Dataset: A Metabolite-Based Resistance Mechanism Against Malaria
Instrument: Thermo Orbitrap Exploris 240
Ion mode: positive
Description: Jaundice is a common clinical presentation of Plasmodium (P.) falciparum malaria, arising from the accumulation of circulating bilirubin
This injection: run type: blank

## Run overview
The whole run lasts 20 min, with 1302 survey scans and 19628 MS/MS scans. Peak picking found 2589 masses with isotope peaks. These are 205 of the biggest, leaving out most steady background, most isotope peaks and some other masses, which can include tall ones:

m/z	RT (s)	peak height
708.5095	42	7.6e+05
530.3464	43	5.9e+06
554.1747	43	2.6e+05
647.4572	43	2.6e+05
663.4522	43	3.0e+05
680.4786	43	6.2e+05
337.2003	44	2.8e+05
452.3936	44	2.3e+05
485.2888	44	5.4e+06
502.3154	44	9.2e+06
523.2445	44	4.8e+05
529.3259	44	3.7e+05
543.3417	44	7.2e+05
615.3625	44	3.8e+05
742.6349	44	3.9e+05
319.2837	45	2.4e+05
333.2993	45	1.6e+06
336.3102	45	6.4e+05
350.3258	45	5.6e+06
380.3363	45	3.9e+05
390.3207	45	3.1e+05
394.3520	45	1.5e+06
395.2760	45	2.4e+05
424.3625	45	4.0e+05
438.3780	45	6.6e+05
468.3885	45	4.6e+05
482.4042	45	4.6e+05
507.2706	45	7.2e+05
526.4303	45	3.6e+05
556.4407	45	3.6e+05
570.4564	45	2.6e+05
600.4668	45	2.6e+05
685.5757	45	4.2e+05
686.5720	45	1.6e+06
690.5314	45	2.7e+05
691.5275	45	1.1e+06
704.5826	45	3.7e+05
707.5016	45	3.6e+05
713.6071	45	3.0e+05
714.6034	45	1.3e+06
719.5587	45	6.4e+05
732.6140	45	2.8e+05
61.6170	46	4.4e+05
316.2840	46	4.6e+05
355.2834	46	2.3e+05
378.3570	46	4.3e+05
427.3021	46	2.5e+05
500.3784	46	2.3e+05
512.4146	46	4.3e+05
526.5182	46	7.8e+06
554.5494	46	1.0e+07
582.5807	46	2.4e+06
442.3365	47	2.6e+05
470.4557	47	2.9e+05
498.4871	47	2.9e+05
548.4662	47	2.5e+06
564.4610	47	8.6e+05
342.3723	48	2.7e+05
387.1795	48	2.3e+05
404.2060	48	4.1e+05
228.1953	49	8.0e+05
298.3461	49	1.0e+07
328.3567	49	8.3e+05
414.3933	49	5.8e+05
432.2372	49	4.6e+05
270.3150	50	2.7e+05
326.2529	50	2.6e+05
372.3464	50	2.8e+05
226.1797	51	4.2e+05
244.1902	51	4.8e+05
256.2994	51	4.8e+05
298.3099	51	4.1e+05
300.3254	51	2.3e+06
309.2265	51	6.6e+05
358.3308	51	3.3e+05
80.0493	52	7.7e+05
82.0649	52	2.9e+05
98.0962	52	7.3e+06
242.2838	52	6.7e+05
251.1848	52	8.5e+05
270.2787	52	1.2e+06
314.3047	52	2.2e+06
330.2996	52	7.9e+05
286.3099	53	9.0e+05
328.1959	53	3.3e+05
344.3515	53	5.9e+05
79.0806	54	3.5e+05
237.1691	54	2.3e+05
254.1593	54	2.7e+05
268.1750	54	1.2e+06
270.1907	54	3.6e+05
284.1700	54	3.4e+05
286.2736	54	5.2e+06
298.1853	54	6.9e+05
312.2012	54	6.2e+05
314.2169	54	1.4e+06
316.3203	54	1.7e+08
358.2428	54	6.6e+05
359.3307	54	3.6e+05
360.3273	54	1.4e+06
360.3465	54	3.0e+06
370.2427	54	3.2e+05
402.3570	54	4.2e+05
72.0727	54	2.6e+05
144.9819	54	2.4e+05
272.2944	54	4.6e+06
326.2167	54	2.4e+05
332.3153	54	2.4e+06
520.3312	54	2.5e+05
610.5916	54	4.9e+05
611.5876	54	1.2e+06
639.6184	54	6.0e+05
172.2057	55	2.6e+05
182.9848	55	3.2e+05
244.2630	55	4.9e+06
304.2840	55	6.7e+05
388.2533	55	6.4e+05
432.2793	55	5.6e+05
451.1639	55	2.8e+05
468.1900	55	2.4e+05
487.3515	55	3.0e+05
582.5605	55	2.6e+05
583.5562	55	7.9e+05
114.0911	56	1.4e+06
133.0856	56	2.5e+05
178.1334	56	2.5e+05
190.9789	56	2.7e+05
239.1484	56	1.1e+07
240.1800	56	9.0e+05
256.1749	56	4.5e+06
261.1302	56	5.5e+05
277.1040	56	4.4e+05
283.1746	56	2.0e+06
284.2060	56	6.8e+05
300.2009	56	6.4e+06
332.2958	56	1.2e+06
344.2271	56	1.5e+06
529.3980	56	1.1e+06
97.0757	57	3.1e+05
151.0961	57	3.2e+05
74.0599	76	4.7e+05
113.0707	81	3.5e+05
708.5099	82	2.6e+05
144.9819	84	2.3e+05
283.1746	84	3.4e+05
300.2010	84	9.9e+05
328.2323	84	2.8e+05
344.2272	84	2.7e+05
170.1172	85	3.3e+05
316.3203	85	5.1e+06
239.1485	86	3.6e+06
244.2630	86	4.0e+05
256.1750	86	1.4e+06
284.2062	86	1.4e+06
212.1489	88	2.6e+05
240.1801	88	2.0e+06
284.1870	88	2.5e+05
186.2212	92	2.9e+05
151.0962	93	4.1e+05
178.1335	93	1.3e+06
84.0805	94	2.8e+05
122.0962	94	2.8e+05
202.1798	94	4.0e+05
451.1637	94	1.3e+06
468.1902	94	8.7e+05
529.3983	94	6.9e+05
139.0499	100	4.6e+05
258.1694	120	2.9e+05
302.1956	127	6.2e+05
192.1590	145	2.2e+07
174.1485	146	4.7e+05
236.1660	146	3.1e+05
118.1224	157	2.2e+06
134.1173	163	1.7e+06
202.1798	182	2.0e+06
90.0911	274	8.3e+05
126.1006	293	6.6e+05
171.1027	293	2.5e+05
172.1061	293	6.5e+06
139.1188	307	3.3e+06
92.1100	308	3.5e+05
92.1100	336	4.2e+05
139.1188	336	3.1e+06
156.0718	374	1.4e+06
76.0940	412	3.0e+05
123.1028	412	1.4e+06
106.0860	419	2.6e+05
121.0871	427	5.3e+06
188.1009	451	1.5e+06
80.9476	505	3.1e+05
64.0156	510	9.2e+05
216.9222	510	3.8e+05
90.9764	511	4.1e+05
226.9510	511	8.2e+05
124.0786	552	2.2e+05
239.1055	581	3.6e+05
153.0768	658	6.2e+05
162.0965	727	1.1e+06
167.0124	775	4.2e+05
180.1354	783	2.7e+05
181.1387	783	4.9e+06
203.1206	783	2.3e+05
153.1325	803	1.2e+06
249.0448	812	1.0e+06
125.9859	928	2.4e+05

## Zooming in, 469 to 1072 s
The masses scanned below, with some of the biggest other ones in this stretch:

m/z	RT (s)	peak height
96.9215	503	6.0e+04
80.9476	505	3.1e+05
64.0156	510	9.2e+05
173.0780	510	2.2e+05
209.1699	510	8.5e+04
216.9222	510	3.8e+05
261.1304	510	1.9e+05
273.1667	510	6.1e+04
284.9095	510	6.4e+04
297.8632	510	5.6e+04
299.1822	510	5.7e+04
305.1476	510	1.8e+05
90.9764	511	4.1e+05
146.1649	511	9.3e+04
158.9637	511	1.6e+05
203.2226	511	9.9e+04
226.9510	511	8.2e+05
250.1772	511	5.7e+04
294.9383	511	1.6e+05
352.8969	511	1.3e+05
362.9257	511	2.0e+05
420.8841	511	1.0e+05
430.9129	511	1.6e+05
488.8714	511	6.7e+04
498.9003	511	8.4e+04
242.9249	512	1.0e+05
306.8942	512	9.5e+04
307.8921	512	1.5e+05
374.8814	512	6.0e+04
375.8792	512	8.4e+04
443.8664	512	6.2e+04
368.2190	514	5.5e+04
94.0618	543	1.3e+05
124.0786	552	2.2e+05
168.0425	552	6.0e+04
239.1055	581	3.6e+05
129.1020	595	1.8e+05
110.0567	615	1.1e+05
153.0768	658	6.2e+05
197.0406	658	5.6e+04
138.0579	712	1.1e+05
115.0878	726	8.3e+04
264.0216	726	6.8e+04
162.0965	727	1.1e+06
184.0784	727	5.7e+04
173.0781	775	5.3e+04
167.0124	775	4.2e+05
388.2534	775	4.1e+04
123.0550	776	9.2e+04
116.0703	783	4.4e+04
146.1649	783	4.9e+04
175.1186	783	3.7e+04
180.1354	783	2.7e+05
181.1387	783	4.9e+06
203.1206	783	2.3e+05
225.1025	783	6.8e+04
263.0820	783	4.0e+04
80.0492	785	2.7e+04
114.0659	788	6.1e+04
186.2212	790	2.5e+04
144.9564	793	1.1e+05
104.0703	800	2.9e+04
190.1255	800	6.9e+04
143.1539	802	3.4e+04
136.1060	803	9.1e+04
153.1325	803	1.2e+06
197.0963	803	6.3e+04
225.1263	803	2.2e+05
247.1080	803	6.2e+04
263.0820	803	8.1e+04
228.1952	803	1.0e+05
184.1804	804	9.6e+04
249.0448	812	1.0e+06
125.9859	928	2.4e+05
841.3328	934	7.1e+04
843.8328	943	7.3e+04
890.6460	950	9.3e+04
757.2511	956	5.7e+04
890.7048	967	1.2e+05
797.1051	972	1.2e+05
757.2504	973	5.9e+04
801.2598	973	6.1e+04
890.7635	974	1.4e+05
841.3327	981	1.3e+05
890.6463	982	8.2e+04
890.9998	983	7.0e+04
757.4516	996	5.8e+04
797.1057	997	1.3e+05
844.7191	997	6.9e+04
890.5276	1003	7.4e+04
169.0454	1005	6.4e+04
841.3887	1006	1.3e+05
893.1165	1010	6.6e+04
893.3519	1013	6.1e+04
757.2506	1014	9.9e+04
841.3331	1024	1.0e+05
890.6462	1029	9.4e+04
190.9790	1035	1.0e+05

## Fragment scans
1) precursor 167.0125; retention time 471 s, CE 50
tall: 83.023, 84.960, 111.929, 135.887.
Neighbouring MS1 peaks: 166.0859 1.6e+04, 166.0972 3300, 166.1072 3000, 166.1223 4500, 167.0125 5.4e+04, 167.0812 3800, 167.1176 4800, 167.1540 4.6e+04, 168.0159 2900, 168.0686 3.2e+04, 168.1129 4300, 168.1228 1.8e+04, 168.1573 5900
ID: Likely inorganic or metal-containing ion. Confidence 0.65. The spectrum may be mixed.

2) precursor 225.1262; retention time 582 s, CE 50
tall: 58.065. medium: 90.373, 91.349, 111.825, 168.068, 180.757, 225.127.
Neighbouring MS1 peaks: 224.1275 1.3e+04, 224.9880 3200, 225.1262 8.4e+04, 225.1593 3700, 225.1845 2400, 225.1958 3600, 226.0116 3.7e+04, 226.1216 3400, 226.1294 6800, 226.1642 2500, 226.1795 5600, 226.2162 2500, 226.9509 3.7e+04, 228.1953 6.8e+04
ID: Fragment formulas: 168.068 C5H14NO3S+, 58.065 C3H8N+. The ion is C8H21N2O3S+. Confidence 0.99.

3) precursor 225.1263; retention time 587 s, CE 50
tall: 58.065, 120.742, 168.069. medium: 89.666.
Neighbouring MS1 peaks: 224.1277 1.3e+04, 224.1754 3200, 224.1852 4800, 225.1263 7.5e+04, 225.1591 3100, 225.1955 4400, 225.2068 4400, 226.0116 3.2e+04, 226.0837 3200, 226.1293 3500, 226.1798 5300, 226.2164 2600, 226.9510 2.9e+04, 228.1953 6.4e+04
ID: Peaks explained: 168.069 C5H14NO3S+, 58.065 C3H8N+. The ion is C8H21N2O3S+. Confidence 0.99.

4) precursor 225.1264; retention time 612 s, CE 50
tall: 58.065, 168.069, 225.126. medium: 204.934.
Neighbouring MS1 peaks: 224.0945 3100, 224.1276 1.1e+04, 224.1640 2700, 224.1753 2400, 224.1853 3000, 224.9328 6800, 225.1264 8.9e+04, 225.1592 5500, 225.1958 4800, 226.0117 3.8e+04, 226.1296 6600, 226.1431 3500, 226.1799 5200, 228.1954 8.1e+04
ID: The ion is C8H21N2O3S+. Confidence 0.97.

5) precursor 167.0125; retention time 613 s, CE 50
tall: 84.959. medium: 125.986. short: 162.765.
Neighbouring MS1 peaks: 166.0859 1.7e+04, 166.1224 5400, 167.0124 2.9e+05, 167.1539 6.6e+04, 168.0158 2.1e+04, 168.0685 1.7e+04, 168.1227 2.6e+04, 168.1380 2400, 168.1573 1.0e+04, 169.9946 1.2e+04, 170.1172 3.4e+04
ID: Likely inorganic or metal-containing ion. A better scan would help confirm this. Confidence 0.78.

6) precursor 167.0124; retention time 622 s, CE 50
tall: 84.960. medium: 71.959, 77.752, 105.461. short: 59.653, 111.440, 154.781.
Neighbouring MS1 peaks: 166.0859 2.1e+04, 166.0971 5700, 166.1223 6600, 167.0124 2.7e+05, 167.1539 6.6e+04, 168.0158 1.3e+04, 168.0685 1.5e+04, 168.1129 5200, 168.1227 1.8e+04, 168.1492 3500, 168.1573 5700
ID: Likely inorganic or metal-containing ion. A better scan would help confirm this. Confidence 0.78.

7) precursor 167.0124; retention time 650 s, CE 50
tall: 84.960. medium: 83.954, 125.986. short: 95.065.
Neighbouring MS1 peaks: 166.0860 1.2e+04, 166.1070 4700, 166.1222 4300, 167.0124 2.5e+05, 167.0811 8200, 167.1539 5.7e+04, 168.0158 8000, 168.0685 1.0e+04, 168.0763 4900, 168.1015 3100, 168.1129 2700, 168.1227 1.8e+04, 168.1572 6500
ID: Likely inorganic or metal-containing ion. Confidence 0.65.

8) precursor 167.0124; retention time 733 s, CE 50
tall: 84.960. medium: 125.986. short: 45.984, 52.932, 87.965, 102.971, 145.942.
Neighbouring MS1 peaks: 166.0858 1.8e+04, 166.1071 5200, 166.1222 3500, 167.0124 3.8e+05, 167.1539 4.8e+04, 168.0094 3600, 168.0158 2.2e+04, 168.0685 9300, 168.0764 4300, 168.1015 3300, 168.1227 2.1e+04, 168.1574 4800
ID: Reads as calcium adduct ion (CaC5H7N2O2+). Confidence 0.89.

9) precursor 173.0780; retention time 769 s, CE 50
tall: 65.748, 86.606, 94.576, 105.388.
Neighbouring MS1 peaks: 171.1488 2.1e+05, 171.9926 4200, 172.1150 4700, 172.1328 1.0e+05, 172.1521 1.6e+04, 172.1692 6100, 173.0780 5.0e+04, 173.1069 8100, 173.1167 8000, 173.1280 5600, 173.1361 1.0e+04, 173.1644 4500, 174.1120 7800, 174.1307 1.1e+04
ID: The ion is C6H14NaO4+. Another ion of the same compound would help confirm this. Some main peaks are unassigned, so the spectrum may be mixed.

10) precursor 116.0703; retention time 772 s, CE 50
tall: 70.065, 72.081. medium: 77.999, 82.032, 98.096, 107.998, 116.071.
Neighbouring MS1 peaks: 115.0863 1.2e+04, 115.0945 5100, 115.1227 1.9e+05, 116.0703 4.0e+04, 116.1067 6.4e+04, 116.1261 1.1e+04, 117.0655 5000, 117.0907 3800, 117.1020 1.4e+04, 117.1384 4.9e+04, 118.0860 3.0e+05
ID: Neutral losses: CO2 to 72.081, CH2O2 to 70.065. Assigned ions: 72.081 C4H10N+, 70.065 C4H8N+. [M+H]+ of C5H9NO2; best candidate, uncertain: Proline, O=C(O)C1CCCN1. Confidence 0.51. The spectrum may be mixed.
Structure candidates for C5H9NO2 [M+H]+, most likely first:
0.51 Proline, O=C(O)C1CCCN1
0.03 Allylglycine, C=CCC(N)C(=O)O
0.46 other

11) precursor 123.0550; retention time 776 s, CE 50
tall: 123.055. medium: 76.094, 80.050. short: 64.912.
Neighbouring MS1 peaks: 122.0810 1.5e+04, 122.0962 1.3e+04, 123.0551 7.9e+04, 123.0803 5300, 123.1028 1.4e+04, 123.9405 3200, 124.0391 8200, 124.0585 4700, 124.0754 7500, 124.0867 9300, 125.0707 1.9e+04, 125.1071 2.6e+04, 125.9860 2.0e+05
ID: Neutral losses: HNCO to 80.050. Ion C6H7N2O+, likely [M+H]+ of C6H6N2O; structure open. Confidence 0.80.
Structure candidates for C6H6N2O [M+H]+, most likely first:
0.32 Nicotinamide, NC(=O)c1cccnc1
0.15 4H-pyrrolo[1,2-e][1,2,5]oxadiazine, C1=NOc2cccn2C1
0.08 Isonicotinamide, NC(=O)c1ccncc1
0.45 other

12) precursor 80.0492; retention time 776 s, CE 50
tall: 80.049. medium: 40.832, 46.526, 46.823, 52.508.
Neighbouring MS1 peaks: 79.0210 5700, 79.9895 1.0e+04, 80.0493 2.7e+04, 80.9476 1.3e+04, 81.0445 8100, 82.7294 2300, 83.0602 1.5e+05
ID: The ion is C5H6N+. May be an in-source fragment.

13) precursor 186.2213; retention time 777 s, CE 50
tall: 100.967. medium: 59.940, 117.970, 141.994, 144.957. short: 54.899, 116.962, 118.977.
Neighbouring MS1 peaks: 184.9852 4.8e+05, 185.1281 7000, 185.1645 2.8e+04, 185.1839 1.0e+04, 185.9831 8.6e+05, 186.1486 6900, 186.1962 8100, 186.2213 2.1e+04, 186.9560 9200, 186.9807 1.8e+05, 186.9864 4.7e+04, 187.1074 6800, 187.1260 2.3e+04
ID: Ion formula probably C12H28N+. The call may need more than this one scan. Some main peaks are unassigned, so the spectrum may be mixed. The spectrum may be mixed.

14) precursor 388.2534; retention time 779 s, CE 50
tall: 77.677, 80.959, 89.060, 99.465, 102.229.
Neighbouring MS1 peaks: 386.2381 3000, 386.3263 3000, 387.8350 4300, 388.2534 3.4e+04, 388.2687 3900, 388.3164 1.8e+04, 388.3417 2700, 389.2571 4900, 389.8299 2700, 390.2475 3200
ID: Ion formula probably C16H38NO9+. A better scan would help confirm this. Some main peaks are unassigned, so the spectrum may be mixed.

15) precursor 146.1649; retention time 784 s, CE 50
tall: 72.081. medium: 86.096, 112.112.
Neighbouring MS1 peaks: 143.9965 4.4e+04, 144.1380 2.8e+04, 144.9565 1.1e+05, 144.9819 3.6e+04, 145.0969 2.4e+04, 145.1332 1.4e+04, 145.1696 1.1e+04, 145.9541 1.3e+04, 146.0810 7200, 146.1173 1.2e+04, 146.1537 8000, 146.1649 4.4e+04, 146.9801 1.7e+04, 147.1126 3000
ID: Ion C7H20N3+, likely [M+H]+ of C7H19N3; structure open. Confidence 0.89.
Structure candidates for C7H19N3 [M+H]+, most likely first:
0.15 spermidine, NCCCCNCCCN
0.85 other

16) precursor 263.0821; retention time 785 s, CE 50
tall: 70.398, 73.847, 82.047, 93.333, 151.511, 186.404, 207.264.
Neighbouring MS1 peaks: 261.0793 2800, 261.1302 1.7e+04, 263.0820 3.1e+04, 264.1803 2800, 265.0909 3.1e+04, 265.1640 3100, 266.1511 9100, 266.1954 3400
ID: Ion formula probably C8H20KN2O3S+. Another ion of the same compound would help confirm this. Some main peaks are unassigned, so the spectrum may be mixed.

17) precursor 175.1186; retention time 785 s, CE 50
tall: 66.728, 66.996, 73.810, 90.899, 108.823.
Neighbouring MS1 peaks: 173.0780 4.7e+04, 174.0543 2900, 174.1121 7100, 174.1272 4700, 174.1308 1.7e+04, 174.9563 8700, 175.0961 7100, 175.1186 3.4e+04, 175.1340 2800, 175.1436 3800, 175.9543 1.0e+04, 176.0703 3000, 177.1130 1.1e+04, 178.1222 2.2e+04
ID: Ion formula probably C6H15N4O2+. A better scan would help confirm this. Some main peaks are unassigned, so the spectrum may be mixed.

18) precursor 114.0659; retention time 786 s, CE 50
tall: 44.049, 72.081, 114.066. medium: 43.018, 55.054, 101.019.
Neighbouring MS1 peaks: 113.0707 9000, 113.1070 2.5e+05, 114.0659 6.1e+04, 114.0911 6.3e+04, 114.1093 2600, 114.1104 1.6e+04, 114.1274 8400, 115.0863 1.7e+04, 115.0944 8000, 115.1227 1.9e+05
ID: No annotation. The spectrum may be mixed.

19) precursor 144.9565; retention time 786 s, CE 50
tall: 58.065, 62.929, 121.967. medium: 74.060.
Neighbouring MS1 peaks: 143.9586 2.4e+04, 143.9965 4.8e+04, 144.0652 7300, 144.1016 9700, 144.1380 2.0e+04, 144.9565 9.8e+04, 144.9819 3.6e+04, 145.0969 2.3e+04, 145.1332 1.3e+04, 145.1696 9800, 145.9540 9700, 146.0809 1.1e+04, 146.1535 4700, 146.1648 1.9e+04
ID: Likely inorganic or metal-containing ion. Confidence 0.65.

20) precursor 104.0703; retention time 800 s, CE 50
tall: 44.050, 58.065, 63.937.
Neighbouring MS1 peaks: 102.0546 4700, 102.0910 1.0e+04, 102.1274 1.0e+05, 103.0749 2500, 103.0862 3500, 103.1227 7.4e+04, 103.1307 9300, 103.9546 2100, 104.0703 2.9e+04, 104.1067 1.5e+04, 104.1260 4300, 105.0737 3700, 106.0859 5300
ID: Fragments: 58.065 C3H8N+, 44.050 C2H6N+. The ion is C4H10NO2+. Confidence 1.00.
Structure candidates for C4H9NO2 [M+H]+, most likely first:
0.25 N-Ethylglycine, CCNCC(=O)O
0.05 Dimethylglycine, CN(C)CC(=O)O
0.70 other

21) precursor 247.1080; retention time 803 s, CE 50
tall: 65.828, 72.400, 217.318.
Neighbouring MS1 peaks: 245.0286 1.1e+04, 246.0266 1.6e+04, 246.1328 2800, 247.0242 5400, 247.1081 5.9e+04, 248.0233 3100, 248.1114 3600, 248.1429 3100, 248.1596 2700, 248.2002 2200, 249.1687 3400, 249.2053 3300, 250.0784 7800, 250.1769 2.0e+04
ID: This mass peaks at the same time as that of scan 2, and the two masses fit one molecule, C8H20N2O3S, as [M+H]+ there and [M+Na]+ here. That would make the ion C8H20N2NaO3S+.

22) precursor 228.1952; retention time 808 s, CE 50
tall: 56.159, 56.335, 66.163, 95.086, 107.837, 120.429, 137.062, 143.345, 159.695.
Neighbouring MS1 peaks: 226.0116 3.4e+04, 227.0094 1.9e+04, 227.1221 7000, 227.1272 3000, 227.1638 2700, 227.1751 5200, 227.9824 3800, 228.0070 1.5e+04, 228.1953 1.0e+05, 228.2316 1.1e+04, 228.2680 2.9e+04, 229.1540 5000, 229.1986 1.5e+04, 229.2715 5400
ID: The ion is C13H26NO2+. A better scan would help confirm this. Some main peaks are unassigned, so the spectrum may be mixed.

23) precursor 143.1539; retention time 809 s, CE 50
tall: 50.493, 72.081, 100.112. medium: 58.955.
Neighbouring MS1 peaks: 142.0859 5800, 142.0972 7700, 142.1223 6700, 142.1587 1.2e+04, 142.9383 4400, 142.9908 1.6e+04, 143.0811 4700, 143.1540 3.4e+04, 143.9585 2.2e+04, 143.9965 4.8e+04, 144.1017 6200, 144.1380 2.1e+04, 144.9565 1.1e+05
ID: The ion is C8H19N2+. Confidence 0.99.

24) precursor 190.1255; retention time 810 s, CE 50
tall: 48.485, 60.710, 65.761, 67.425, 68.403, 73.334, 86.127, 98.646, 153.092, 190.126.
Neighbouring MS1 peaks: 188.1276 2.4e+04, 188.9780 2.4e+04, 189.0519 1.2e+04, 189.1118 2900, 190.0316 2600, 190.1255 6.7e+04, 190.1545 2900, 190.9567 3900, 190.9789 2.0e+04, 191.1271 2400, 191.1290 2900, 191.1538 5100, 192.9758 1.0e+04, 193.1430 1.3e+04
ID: The ion is C9H20NOS+. A better scan would help confirm this. Some main peaks are unassigned, so the spectrum may be mixed.

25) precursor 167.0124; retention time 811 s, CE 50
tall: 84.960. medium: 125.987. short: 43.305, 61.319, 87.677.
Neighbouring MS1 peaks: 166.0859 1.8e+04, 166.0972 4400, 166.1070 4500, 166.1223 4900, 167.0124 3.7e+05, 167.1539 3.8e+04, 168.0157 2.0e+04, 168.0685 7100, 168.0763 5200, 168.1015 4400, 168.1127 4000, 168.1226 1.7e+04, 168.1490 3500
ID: Likely inorganic or metal-containing ion. A better scan would help confirm this. Confidence 0.78.

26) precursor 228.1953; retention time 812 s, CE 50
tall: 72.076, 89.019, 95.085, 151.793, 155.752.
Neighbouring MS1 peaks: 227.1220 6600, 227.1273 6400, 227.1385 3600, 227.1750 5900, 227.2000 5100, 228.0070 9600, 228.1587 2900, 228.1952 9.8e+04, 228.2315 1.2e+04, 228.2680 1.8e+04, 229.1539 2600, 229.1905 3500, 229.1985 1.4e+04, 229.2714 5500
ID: The ion is C13H26NO2+. Some main peaks are unassigned, so the spectrum may be mixed.

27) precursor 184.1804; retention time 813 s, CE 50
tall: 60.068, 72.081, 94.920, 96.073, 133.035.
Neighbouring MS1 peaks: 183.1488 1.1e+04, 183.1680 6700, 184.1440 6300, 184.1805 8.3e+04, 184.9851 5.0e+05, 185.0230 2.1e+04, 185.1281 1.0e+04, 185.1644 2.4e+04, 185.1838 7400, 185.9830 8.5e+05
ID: The ion is C10H22N3+. A better scan would help confirm this. Confidence 0.97.

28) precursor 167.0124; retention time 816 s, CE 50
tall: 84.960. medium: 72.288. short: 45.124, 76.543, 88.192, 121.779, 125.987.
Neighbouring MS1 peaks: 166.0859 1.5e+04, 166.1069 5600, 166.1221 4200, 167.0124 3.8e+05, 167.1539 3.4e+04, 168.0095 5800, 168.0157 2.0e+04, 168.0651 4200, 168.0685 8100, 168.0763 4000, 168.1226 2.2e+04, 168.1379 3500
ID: Likely inorganic or metal-containing ion. A better scan would help confirm this. Confidence 0.78.

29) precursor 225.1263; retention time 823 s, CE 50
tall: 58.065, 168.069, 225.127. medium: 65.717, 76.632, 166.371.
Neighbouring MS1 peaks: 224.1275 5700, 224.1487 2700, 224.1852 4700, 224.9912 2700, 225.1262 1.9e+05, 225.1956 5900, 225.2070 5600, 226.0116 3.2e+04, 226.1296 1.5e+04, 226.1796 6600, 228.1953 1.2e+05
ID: Assigned ions: 168.069 C5H14NO3S+, 58.065 C3H8N+. The ion is C8H21N2O3S+. Confidence 0.99.

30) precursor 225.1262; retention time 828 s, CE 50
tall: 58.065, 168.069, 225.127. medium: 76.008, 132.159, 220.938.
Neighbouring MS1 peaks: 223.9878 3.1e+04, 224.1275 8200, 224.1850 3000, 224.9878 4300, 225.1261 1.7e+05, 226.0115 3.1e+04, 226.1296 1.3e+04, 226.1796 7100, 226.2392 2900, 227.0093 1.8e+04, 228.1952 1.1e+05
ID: Assigned ions: 168.069 C5H14NO3S+, 58.065 C3H8N+. Ion formula probably C8H21N2O3S+. Confidence 0.52.

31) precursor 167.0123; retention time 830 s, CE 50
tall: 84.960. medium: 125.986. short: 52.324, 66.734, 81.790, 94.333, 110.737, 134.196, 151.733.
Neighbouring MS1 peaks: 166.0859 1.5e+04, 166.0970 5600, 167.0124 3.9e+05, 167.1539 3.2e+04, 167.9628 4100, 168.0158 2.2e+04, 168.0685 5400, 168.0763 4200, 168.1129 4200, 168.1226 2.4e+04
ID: Reads as calcium adduct ion (CaC5H7N2O2+). A better scan would help confirm this. Confidence 0.87.

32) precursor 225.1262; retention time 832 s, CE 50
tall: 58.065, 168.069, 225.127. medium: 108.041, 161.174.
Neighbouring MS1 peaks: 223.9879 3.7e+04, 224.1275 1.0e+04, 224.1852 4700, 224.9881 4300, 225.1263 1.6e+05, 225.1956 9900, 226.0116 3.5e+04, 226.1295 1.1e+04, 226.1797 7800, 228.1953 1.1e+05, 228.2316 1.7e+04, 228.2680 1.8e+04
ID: Ion formula probably C8H21N2O3S+. Confidence 0.53.

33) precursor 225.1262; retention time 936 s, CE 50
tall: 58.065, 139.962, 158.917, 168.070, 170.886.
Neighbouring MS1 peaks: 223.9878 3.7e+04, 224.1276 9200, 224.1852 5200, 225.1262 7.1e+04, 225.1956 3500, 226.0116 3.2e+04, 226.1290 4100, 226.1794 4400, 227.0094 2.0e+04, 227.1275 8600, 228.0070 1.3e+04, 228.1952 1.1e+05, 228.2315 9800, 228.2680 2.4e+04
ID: The ion is C8H21N2O3S+. A better scan would help confirm this.

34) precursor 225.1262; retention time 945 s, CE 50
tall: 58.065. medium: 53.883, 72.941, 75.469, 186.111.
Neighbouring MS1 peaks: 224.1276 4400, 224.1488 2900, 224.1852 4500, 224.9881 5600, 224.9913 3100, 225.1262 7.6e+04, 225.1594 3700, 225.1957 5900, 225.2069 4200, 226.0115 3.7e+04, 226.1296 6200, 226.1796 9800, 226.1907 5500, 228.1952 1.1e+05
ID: The ion is C8H21N2O3S+. A better scan would help confirm this. Some main peaks are unassigned, so the spectrum may be mixed.

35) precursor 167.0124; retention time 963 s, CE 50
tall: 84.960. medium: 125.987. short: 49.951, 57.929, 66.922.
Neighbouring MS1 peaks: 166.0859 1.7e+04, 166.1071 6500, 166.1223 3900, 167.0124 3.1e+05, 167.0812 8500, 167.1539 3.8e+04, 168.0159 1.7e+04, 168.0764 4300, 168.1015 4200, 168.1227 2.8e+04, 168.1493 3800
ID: Likely inorganic or metal-containing ion. Confidence 0.65.

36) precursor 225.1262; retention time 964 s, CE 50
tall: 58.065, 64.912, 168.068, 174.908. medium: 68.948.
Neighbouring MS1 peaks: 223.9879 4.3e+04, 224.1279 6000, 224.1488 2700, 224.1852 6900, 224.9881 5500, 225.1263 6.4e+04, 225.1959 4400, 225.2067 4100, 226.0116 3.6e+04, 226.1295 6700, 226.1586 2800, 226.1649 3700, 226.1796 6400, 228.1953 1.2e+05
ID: Assigned product ions: 168.068 C5H14NO3S+, 58.065 C3H8N+. Ion formula probably C8H21N2O3S+. Confidence 0.64.

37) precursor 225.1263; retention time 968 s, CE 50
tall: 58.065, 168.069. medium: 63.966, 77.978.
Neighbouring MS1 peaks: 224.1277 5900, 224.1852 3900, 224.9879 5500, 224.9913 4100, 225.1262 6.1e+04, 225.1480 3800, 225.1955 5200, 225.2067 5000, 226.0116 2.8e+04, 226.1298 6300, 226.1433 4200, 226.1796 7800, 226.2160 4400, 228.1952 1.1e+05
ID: Assigned product ions: 168.069 C5H14NO3S+, 58.065 C3H8N+. Ion formula probably C8H21N2O3S+. Confidence 0.85.

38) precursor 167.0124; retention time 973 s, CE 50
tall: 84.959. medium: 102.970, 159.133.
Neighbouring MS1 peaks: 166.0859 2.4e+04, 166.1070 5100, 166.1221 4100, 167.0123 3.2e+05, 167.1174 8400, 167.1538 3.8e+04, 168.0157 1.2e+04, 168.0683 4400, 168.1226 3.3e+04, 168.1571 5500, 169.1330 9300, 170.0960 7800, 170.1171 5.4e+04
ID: Reads as calcium adduct ion (CaC5H7N2O2+). A better scan would help confirm this. Confidence 0.87.

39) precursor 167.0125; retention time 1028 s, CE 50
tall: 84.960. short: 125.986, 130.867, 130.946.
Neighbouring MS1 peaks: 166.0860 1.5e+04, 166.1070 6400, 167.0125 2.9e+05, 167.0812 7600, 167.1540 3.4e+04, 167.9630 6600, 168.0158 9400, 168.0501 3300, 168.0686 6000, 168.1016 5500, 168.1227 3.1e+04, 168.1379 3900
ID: Likely inorganic or metal-containing ion. Confidence 0.65.

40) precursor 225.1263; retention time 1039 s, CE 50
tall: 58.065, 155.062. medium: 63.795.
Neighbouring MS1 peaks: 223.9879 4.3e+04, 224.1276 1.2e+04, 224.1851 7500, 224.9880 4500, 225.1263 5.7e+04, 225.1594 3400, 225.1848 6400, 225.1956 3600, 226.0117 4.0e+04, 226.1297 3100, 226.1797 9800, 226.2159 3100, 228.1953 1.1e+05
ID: The ion is C8H21N2O3S+. A better scan would help confirm this. Confidence 0.97.

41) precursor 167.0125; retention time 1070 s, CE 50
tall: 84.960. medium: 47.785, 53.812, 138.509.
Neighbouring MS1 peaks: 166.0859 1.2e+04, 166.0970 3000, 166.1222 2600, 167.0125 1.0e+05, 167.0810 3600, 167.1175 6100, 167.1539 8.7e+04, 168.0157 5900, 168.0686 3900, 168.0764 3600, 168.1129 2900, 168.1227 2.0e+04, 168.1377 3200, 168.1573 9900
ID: Reads as calcium adduct ion (CaC5H7N2O2+). A better scan would help confirm this. Confidence 0.85.

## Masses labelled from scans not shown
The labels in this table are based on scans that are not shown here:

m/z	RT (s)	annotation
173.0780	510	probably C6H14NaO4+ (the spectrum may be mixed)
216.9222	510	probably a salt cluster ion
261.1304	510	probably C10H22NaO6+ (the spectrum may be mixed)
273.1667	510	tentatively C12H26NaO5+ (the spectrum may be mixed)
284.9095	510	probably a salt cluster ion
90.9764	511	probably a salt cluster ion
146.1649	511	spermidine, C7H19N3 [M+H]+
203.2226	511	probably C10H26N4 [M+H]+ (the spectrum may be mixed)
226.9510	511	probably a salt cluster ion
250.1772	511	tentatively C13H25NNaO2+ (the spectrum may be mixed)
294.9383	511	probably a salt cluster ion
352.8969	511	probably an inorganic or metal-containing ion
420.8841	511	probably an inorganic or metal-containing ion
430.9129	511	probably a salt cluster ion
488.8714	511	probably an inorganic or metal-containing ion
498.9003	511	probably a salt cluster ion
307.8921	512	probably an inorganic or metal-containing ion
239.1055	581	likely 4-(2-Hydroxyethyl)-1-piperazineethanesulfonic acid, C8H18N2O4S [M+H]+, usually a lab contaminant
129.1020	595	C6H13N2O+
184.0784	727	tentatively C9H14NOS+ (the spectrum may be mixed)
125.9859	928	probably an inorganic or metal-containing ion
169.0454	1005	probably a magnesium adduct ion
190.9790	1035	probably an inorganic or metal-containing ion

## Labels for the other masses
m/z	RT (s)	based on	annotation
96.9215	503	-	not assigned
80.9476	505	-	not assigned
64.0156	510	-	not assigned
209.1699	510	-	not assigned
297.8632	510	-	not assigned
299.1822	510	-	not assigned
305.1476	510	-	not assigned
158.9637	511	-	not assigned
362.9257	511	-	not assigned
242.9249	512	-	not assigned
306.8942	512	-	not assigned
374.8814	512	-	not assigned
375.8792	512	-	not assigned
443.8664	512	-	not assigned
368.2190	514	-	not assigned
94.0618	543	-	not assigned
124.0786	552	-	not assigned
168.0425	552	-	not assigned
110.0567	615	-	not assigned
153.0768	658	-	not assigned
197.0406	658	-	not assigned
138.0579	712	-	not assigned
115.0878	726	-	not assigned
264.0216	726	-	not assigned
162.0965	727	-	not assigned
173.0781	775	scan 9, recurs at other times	probably C6H14NaO4+ (the spectrum may be mixed) (perhaps background, or a peak's tail)
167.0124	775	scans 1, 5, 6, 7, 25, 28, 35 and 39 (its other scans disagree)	probably an inorganic or metal-containing ion
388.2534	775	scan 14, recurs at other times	tentatively C16H38NO9+ (the spectrum may be mixed) (perhaps background, or a peak's tail)
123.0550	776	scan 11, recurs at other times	probably C6H6N2O [M+H]+ (perhaps background, or a peak's tail)
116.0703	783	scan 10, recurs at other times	tentatively Proline, C5H9NO2 [M+H]+ (the spectrum may be mixed) (perhaps background, or a peak's tail)
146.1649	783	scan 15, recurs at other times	probably C7H19N3 [M+H]+ (perhaps background, or a peak's tail)
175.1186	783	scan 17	tentatively C6H15N4O2+ (the spectrum may be mixed)
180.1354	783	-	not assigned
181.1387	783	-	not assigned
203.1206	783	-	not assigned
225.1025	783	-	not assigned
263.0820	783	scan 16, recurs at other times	tentatively C8H20KN2O3S+ (the spectrum may be mixed) (perhaps background, or a peak's tail)
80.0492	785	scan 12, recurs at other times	probably C5H6N+ (perhaps background, or a peak's tail)
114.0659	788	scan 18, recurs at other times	not assigned (perhaps background, or a peak's tail)
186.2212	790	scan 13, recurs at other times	tentatively C12H28N+ (the spectrum may be mixed) (perhaps background, or a peak's tail)
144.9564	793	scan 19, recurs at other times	probably an inorganic or metal-containing ion (perhaps background, or a peak's tail)
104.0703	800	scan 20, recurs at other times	C4H10NO2+ (perhaps background, or a peak's tail)
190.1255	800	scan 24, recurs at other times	probably C9H20NOS+ (the spectrum may be mixed) (perhaps background, or a peak's tail)
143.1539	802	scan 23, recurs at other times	C8H19N2+ (perhaps background, or a peak's tail)
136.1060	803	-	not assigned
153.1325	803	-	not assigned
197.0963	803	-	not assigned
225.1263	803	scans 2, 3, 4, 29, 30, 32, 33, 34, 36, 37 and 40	C8H21N2O3S+, which with 247.1080 and 263.0820 fits [M+H]+ of C8H20N2O3S
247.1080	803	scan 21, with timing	probably [M+Na]+ of the molecule that gives 225.1263 (C8H20N2O3S)
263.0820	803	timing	probably [M+K]+ of the molecule that gives 225.1263 (C8H20N2O3S)
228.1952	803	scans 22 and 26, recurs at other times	probably C13H26NO2+ (the spectrum may be mixed) (perhaps background, or a peak's tail)
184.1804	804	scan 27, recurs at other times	probably C10H22N3+ (perhaps background, or a peak's tail)
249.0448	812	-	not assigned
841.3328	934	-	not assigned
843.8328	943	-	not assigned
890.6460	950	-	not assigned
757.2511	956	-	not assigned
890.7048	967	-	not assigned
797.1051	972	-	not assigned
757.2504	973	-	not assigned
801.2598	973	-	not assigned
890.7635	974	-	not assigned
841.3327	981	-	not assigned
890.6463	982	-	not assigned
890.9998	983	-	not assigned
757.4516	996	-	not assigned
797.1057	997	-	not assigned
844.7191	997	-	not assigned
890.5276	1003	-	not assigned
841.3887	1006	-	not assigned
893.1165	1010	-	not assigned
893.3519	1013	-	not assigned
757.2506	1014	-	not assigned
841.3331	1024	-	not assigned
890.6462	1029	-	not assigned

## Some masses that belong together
- At 803 s, 3 masses probably come from one molecule, C8H20N2O3S: 225.1263 [M+H]+, 247.1080 [M+Na]+ and 263.0820 [M+K]+.